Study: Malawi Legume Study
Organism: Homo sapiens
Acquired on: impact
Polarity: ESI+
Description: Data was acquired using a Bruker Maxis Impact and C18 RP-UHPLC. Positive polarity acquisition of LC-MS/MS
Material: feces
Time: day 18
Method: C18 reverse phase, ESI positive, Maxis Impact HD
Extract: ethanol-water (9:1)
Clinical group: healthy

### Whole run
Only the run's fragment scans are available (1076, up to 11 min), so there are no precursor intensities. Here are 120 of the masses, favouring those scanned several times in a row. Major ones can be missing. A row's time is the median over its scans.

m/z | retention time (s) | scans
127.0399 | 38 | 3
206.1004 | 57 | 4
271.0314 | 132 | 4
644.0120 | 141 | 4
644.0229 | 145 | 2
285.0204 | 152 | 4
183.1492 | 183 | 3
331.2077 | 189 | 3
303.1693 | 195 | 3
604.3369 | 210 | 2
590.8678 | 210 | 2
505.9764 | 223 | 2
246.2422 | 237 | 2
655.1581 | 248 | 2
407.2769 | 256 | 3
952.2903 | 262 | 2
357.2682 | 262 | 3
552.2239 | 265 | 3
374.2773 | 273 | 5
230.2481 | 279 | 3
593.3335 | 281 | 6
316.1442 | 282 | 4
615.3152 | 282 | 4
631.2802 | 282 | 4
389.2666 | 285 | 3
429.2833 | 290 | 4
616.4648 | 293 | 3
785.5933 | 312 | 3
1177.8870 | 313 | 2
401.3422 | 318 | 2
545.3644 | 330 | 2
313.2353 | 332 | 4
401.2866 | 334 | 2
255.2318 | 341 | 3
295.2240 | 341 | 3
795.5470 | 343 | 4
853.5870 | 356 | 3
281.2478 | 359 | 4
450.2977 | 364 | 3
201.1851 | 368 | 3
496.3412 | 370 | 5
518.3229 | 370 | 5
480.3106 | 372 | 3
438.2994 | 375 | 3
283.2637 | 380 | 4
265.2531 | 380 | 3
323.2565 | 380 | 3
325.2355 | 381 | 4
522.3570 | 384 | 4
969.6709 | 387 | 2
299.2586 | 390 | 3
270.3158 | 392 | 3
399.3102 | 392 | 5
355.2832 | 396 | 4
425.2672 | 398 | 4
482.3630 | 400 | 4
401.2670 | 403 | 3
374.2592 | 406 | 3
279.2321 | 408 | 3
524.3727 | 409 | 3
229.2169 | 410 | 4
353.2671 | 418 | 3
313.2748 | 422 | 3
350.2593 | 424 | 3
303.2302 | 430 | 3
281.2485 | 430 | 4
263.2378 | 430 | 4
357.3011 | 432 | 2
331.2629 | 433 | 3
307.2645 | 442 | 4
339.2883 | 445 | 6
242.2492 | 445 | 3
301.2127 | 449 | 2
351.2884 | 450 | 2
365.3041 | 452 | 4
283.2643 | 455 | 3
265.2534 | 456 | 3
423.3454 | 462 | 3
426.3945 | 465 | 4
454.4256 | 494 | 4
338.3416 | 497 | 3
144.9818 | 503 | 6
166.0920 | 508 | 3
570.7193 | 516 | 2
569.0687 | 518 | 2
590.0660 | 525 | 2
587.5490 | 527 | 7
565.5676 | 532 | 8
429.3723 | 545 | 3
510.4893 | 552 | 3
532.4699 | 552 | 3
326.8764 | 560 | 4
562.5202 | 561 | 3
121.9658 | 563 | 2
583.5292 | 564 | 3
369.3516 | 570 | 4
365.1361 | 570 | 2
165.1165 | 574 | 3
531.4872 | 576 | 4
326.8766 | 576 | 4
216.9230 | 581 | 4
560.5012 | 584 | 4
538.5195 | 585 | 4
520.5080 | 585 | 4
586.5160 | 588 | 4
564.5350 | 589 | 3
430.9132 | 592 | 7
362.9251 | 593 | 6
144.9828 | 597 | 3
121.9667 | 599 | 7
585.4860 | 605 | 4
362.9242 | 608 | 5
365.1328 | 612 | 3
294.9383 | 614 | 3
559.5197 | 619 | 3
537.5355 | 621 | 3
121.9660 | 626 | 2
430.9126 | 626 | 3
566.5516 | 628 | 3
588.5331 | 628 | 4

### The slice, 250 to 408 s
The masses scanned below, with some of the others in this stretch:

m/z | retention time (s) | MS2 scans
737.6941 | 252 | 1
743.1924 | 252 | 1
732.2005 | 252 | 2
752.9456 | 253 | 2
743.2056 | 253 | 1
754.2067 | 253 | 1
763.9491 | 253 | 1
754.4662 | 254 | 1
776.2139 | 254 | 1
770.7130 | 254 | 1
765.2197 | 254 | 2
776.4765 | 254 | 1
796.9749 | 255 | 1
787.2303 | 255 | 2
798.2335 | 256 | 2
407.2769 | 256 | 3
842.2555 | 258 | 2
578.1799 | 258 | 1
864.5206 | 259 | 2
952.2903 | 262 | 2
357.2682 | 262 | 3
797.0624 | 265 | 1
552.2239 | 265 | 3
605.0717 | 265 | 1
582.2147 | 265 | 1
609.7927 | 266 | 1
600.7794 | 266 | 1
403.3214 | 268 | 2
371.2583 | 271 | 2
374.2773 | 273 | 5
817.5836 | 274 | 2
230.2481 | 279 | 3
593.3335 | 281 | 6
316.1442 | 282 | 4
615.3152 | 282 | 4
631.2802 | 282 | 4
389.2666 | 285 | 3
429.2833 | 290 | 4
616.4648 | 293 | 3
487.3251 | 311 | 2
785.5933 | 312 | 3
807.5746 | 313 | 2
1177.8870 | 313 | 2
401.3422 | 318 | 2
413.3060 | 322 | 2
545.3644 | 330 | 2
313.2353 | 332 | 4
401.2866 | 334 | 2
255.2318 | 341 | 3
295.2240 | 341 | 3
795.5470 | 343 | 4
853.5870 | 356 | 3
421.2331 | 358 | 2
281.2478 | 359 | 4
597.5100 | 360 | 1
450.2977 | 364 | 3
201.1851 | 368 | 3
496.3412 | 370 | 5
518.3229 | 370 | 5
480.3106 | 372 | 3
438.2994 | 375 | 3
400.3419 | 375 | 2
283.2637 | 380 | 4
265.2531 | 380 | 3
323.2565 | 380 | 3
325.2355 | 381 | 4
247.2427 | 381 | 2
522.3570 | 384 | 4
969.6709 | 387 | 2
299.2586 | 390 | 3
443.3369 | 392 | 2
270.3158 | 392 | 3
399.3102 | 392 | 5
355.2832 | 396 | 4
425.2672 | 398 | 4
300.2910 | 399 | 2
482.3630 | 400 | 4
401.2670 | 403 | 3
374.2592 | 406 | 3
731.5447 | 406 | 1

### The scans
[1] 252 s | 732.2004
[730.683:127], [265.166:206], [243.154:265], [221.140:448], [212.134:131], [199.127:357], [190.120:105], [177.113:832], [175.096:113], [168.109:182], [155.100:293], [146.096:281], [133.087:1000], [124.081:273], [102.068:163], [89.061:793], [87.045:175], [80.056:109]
By mass alone: 89.061 C4H9O2+, 87.045 C4H7O2+. Formula: undetermined. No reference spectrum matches.

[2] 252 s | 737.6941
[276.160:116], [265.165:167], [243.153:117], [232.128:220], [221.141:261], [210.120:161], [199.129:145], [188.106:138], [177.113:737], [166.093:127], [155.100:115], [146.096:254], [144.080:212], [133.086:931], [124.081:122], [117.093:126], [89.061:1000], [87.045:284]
By mass alone: 89.061 C4H9O2+, 87.045 C4H7O2+. Formula: undetermined. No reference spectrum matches.

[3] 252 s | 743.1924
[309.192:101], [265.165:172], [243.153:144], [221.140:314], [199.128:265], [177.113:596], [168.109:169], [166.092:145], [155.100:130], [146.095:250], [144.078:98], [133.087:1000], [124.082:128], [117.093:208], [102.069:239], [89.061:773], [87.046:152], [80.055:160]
By mass alone: 117.093 C6H13O2+, 89.061 C4H9O2+, 87.046 C4H7O2+. Formula: undetermined. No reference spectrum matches.

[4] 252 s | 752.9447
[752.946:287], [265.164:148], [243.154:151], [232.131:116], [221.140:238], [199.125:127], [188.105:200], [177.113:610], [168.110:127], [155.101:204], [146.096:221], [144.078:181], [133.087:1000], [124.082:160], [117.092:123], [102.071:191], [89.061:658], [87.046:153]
By mass alone: 117.092 C6H13O2+, 89.061 C4H9O2+. Formula: undetermined. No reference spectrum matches.

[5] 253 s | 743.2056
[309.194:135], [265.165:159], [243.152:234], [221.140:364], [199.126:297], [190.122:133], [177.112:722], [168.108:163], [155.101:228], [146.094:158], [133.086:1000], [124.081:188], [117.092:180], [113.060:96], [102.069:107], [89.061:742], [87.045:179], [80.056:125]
By mass alone: 89.061 C4H9O2+, 87.045 C4H7O2+. Formula: undetermined. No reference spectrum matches.

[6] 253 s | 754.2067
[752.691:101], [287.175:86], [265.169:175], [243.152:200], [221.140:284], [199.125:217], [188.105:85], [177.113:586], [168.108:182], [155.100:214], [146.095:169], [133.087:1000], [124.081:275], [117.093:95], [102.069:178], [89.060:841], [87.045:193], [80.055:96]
By mass alone: 89.060 C4H9O2+, 87.045 C4H7O2+. Formula: undetermined. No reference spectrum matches.

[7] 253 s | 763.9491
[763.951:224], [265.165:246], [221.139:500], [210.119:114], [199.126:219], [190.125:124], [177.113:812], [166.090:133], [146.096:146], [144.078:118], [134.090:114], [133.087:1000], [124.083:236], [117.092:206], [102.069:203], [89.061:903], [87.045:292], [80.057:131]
By mass alone: 117.092 C6H13O2+, 89.061 C4H9O2+, 87.045 C4H7O2+. Formula: undetermined. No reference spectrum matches.

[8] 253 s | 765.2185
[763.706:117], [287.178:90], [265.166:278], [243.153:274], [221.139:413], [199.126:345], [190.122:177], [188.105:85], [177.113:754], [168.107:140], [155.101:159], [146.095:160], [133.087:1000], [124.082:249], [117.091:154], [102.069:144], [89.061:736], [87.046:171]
By mass alone: 89.061 C4H9O2+, 87.046 C4H7O2+. Formula: undetermined. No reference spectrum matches.

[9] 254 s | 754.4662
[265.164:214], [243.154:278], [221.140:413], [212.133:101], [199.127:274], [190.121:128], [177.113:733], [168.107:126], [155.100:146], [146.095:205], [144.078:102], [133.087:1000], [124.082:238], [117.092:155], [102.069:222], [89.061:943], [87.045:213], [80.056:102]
By mass alone: 133.087 C6H13O3+, 117.092 C6H13O2+, 89.061 C4H9O2+, 87.045 C4H7O2+. Formula: undetermined. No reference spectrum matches.

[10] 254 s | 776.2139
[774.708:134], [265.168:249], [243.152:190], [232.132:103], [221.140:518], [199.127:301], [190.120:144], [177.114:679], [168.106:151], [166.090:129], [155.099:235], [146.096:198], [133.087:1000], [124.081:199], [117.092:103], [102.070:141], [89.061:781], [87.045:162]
By mass alone: 89.061 C4H9O2+, 87.045 C4H7O2+. Formula: undetermined. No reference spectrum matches.

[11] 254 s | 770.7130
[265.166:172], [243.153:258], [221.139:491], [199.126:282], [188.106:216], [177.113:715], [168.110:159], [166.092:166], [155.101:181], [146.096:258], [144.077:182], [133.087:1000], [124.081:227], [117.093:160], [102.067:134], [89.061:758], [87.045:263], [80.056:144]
By mass alone: 87.045 C4H7O2+. Formula: undetermined. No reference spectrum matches.

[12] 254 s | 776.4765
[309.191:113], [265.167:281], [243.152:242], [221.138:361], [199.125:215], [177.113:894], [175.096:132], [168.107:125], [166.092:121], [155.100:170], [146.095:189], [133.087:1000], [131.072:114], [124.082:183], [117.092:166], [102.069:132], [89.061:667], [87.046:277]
By mass alone: 117.092 C6H13O2+, 89.061 C4H9O2+. Formula: undetermined. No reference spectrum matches.

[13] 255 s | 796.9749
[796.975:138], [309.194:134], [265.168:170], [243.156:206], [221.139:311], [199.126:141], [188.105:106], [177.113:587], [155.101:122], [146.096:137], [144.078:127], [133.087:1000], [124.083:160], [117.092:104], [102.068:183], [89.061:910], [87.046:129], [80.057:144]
By mass alone: 89.061 C4H9O2+, 87.046 C4H7O2+. Formula: undetermined. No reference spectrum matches.

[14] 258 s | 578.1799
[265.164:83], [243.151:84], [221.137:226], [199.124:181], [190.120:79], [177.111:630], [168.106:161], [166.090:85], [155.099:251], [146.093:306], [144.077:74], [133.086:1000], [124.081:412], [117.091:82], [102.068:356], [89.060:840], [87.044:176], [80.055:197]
By mass alone: 144.077 C5H10N3O2+, 89.060 C4H9O2+, 87.044 C4H7O2+. Formula: undetermined. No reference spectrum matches.

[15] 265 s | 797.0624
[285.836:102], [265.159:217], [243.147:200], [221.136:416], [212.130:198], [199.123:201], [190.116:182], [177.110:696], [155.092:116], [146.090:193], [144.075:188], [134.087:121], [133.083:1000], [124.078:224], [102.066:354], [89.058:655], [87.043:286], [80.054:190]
By mass alone: 87.043 C4H7O2+. Formula: undetermined. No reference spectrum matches.

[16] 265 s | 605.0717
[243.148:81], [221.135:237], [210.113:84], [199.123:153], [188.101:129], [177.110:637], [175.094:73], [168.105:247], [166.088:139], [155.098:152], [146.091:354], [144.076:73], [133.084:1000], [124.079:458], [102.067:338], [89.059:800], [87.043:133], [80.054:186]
By mass alone: 144.076 C5H10N3O2+, 89.059 C4H9O2+, 87.043 C4H7O2+. Formula: undetermined. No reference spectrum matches.

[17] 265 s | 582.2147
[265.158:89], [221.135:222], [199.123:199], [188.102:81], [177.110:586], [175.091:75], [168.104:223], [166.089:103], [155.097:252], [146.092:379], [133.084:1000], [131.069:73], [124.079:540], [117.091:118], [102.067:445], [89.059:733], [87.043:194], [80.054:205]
By mass alone: 146.092 C5H12N3O2+, 89.059 C4H9O2+. Formula: undetermined. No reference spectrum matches.

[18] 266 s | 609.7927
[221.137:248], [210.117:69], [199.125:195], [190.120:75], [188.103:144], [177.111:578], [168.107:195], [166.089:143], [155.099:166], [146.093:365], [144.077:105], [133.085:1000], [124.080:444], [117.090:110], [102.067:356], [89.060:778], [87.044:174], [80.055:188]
By mass alone: 89.060 C4H9O2+, 87.044 C4H7O2+. Formula: undetermined. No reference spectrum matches.

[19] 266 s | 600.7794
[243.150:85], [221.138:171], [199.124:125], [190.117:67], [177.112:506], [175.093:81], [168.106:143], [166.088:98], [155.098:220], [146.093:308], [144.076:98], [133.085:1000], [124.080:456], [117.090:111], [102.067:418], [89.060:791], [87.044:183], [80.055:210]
By mass alone: 89.060 C4H9O2+, 87.044 C4H7O2+. Formula: undetermined. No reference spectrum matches.

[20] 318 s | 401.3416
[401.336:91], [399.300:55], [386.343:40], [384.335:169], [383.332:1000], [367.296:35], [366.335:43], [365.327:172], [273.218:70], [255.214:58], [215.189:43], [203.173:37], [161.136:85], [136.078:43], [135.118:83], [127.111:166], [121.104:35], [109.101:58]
Composition C27H45O2+; not identified further. (p = 1.00). Likely class: Steroids and steroid derivatives.
Peaks:
- m/z 109.101 C8H13+
- m/z 135.118 C10H15+
- m/z 383.332 C27H43O+ (loss of H2O)
Chance of each structure for C27H44O2 [M+H]+:
- alfacalcidol, C=C1C(=CC=C2CCCC3(C)C2CCC3C(C)CCCC(C)C)CC(O)CC1O, p=0.27
- 25-epoxycholesterol, CC(CCC1OC1(C)C)C1CCC2C3CC=C4CC(O)CCC4(C)C3CCC12C, p=0.08
- cholesta-5,7-dien-3beta,25-diol, CC(CCCC(C)(C)O)C1CCC2C3=CC=C4CC(O)CCC4(C)C3CCC21C, p=0.08
- 3beta-hydroxy-5-cholesten-26-al, CC(C=O)CCCC(C)C1CCC2C3CC=C4CC(O)CCC4(C)C3CCC12C, p=0.07
- other, p=0.50

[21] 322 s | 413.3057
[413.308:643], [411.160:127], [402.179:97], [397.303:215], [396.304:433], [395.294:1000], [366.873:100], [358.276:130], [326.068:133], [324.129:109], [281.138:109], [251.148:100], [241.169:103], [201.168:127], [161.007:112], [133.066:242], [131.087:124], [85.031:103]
Composition C27H41O3+; not identified further. (p = 0.97).
Peaks:
- m/z 131.087 C10H11+
- m/z 133.066 C9H9O+
- m/z 395.294 C27H39O2+ (loss of H2O)
- m/z 396.304 C27H40O2+•
- m/z 413.308 C27H41O3+ precursor

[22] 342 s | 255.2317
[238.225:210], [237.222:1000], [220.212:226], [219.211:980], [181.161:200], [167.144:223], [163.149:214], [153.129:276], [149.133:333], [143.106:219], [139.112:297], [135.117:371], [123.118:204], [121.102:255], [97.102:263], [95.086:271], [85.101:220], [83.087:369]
Composition C16H31O2+; not identified further. (p = 1.00).
Peaks:
- m/z 83.087 C6H11+
- m/z 85.101 C6H13+
- m/z 95.086 C7H11+
- m/z 97.102 C7H13+
- m/z 121.102 C9H13+
- m/z 123.118 C9H15+
- m/z 135.117 C10H15+
- m/z 139.112 C9H15O+
- m/z 143.106 C8H15O2+
- m/z 153.129 C10H17O+
- m/z 167.144 C11H19O+ (loss of C5H12O)
- m/z 219.211 C16H27+ (loss of 2 H2O)
- m/z 237.222 C16H29O+ (loss of H2O)

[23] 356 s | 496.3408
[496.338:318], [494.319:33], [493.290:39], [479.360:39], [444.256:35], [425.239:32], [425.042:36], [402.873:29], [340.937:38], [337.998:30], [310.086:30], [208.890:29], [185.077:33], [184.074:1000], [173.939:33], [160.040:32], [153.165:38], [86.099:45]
Composition C24H51NO7P+; not identified further. (p = 0.92).
Peaks:
- m/z 184.074 C5H15NO4P+
- m/z 496.338 C24H51NO7P+ precursor

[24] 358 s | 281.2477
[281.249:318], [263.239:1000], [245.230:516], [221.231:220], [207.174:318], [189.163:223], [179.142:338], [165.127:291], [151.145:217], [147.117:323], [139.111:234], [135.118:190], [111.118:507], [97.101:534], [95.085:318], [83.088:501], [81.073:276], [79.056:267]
Composition C18H33O2+; not identified further. (p = 1.00). Likely class: Fatty Acyls.
Peaks:
- m/z 95.085 C7H11+
- m/z 97.101 C7H13+
- m/z 111.118 C8H15+
- m/z 135.118 C10H15+
- m/z 139.111 C9H15O+
- m/z 147.117 C11H15+
- m/z 179.142 C12H19O+
- m/z 207.174 C14H23O+ (loss of C4H10O)
- m/z 263.239 C18H31O+ (loss of H2O)
- m/z 281.249 C18H33O2+ precursor

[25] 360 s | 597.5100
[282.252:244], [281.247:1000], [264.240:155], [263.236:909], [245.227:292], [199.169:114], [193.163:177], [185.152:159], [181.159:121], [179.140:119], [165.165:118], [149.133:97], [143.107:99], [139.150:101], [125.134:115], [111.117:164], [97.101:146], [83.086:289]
Composition C36H69O6+; not identified further. (p = 0.99).
Peaks:
- m/z 83.086 C6H11+
- m/z 97.101 C7H13+
- m/z 111.117 C8H15+
- m/z 125.134 C9H17+
- m/z 139.150 C10H19+
- m/z 143.107 C8H15O2+
- m/z 149.133 C11H17+
- m/z 165.165 C12H21+
- m/z 181.159 C12H21O+
- m/z 199.169 C12H23O2+
- m/z 245.227 C18H29+
- m/z 263.236 C18H31O+
- m/z 281.247 C18H33O2+

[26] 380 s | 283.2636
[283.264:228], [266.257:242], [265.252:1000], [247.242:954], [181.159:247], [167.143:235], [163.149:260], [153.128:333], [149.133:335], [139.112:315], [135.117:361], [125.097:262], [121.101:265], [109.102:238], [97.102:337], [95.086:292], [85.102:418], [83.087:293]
Composition C18H35O2+; not identified further. (p = 1.00).
Peaks:
- m/z 83.087 C6H11+
- m/z 85.102 C6H13+
- m/z 95.086 C7H11+
- m/z 97.102 C7H13+
- m/z 109.102 C8H13+
- m/z 121.101 C9H13+
- m/z 125.097 C8H13O+
- m/z 135.117 C10H15+
- m/z 139.112 C9H15O+
- m/z 149.133 C11H17+
- m/z 153.128 C10H17O+
- m/z 167.143 C11H19O+
- m/z 181.159 C12H21O+
- m/z 247.242 C18H31+ (loss of 2 H2O)
- m/z 265.252 C18H33O+ (loss of H2O)
- m/z 283.264 C18H35O2+ precursor

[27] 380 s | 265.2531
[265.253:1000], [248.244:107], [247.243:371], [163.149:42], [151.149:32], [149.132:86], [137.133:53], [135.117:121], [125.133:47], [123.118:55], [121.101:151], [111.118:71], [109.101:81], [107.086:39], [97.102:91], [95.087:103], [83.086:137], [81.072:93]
Composition C18H33O+; not identified further. (p = 1.00).
Peaks:
- m/z 83.086 C6H11+
- m/z 95.087 C7H11+
- m/z 97.102 C7H13+
- m/z 107.086 C8H11+
- m/z 109.101 C8H13+
- m/z 111.118 C8H15+
- m/z 121.101 C9H13+
- m/z 123.118 C9H15+
- m/z 125.133 C9H17+
- m/z 135.117 C10H15+
- m/z 137.133 C10H17+
- m/z 149.132 C11H17+
- m/z 151.149 C11H19+
- m/z 163.149 C12H19+
- m/z 247.243 C18H31+ (loss of H2O)
- m/z 265.253 C18H33O+ precursor

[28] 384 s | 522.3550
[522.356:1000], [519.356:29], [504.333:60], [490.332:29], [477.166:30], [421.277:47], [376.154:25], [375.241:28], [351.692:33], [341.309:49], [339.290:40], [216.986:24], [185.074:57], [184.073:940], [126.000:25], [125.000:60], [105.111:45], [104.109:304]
LPC 18:1, C26H52NO7P, [M+H]+; lysophosphatidylcholine by its class-specific fragments.
Peaks:
- m/z 125.000 C2H6O4P+
- m/z 184.073 C5H15NO4P+
- m/z 339.290 C21H39O3+
- m/z 522.356 C26H53NO7P+ precursor

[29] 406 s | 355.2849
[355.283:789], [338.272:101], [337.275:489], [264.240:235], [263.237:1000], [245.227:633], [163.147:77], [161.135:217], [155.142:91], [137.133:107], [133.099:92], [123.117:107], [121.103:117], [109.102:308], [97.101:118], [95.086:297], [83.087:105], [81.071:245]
C21H38O4, [M+H]+: MG 18:2 or an isomer (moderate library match). Double-bond position and branching are not determined.
Peaks:
- m/z 81.071 C6H9+
- m/z 83.087 C6H11+
- m/z 95.086 C7H11+
- m/z 97.101 C7H13+
- m/z 109.102 C8H13+
- m/z 121.103 C9H13+
- m/z 123.117 C9H15+
- m/z 137.133 C10H17+
- m/z 245.227 C18H29+
- m/z 263.237 C18H31O+ (loss of C3H8O3)
- m/z 337.275 C21H37O3+ (loss of H2O)
- m/z 355.283 C21H39O4+ precursor

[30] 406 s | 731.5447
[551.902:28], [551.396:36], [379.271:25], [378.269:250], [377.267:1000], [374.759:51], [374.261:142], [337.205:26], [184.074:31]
Composition C42H76NaO8+; not identified further. (p = 0.99).
Peaks:
- m/z 377.267 C21H38NaO4+

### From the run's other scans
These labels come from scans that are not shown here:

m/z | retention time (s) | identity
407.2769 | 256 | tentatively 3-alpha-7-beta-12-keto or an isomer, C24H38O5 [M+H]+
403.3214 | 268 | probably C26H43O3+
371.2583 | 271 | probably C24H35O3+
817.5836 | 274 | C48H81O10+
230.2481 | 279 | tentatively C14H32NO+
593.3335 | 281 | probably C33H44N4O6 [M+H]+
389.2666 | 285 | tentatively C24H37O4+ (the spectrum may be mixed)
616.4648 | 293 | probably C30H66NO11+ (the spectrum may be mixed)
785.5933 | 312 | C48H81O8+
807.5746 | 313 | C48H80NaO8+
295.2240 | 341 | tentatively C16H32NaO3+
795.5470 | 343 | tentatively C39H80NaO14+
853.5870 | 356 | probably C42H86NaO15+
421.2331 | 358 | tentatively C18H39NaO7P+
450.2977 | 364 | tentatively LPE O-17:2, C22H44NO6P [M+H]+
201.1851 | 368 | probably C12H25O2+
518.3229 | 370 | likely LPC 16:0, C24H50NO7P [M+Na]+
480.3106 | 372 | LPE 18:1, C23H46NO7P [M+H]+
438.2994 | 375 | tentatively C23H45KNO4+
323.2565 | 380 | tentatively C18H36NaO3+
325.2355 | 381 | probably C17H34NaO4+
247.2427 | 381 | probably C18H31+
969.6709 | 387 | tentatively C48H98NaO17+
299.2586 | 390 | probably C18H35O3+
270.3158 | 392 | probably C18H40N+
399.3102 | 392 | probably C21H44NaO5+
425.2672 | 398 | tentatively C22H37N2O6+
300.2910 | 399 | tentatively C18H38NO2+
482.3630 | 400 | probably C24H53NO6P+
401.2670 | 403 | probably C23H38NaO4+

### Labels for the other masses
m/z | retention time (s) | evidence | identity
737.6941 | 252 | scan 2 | unknown
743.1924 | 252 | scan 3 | unknown
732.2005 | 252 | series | probably a PEG-type polymer or detergent, in a series 44.026 Da apart in neutral mass
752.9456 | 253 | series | probably a PEG-type polymer or detergent, in a series 44.026 Da apart in neutral mass
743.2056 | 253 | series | probably a PEG-type polymer or detergent, in a series 44.026 Da apart in neutral mass
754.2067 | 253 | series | probably a PEG-type polymer or detergent, in a series 44.026 Da apart in neutral mass
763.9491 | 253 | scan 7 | unknown
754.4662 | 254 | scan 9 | unknown
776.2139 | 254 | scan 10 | unknown
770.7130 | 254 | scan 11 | unknown
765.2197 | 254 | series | probably a PEG-type polymer or detergent, in a series 44.026 Da apart in neutral mass
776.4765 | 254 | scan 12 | unknown
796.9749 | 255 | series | probably a PEG-type polymer or detergent, in a series 44.026 Da apart in neutral mass
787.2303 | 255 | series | probably a PEG-type polymer or detergent, in a series 44.026 Da apart in neutral mass
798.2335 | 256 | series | probably a PEG-type polymer or detergent, in a series 44.026 Da apart in neutral mass
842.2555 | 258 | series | probably a PEG-type polymer or detergent, in a series 44.026 Da apart in neutral mass
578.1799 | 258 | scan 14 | unknown
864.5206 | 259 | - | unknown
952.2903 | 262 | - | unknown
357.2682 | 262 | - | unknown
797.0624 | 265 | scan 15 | unknown
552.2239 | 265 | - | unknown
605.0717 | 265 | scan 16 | unknown
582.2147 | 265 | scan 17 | unknown
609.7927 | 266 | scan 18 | unknown
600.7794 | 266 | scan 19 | unknown
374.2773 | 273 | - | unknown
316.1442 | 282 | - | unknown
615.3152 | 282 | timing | probably [M+Na]+ of the molecule that gives 593.3335 (C33H44N4O6)
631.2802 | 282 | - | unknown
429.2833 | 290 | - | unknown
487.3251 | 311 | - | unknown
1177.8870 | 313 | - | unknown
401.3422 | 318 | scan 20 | C27H45O2+
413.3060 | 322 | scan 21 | C27H41O3+
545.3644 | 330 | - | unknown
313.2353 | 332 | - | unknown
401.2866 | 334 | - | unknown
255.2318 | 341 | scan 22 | C16H31O2+
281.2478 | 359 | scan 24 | C18H33O2+
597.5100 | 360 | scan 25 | C36H69O6+
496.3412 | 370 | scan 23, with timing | probably [M+H]+ of the molecule that gives 518.3229 (likely LPC 16:0)
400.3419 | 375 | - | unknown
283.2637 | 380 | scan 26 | C18H35O2+
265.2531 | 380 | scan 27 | C18H33O+
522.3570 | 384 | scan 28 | LPC 18:1, C26H52NO7P [M+H]+
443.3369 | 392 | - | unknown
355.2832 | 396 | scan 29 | tentatively MG 18:2 or an isomer, C21H38O4 [M+H]+
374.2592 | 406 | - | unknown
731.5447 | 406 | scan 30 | C42H76NaO8+

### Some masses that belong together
- At 281 s, 2 masses probably come from one molecule, C33H44N4O6: 593.3335 [M+H]+ and 615.3152 [M+Na]+.
- At 370 s, 2 masses probably come from one molecule, likely LPC 16:0 (C24H50NO7P): 518.3229 [M+Na]+ and 496.3412 [M+H]+.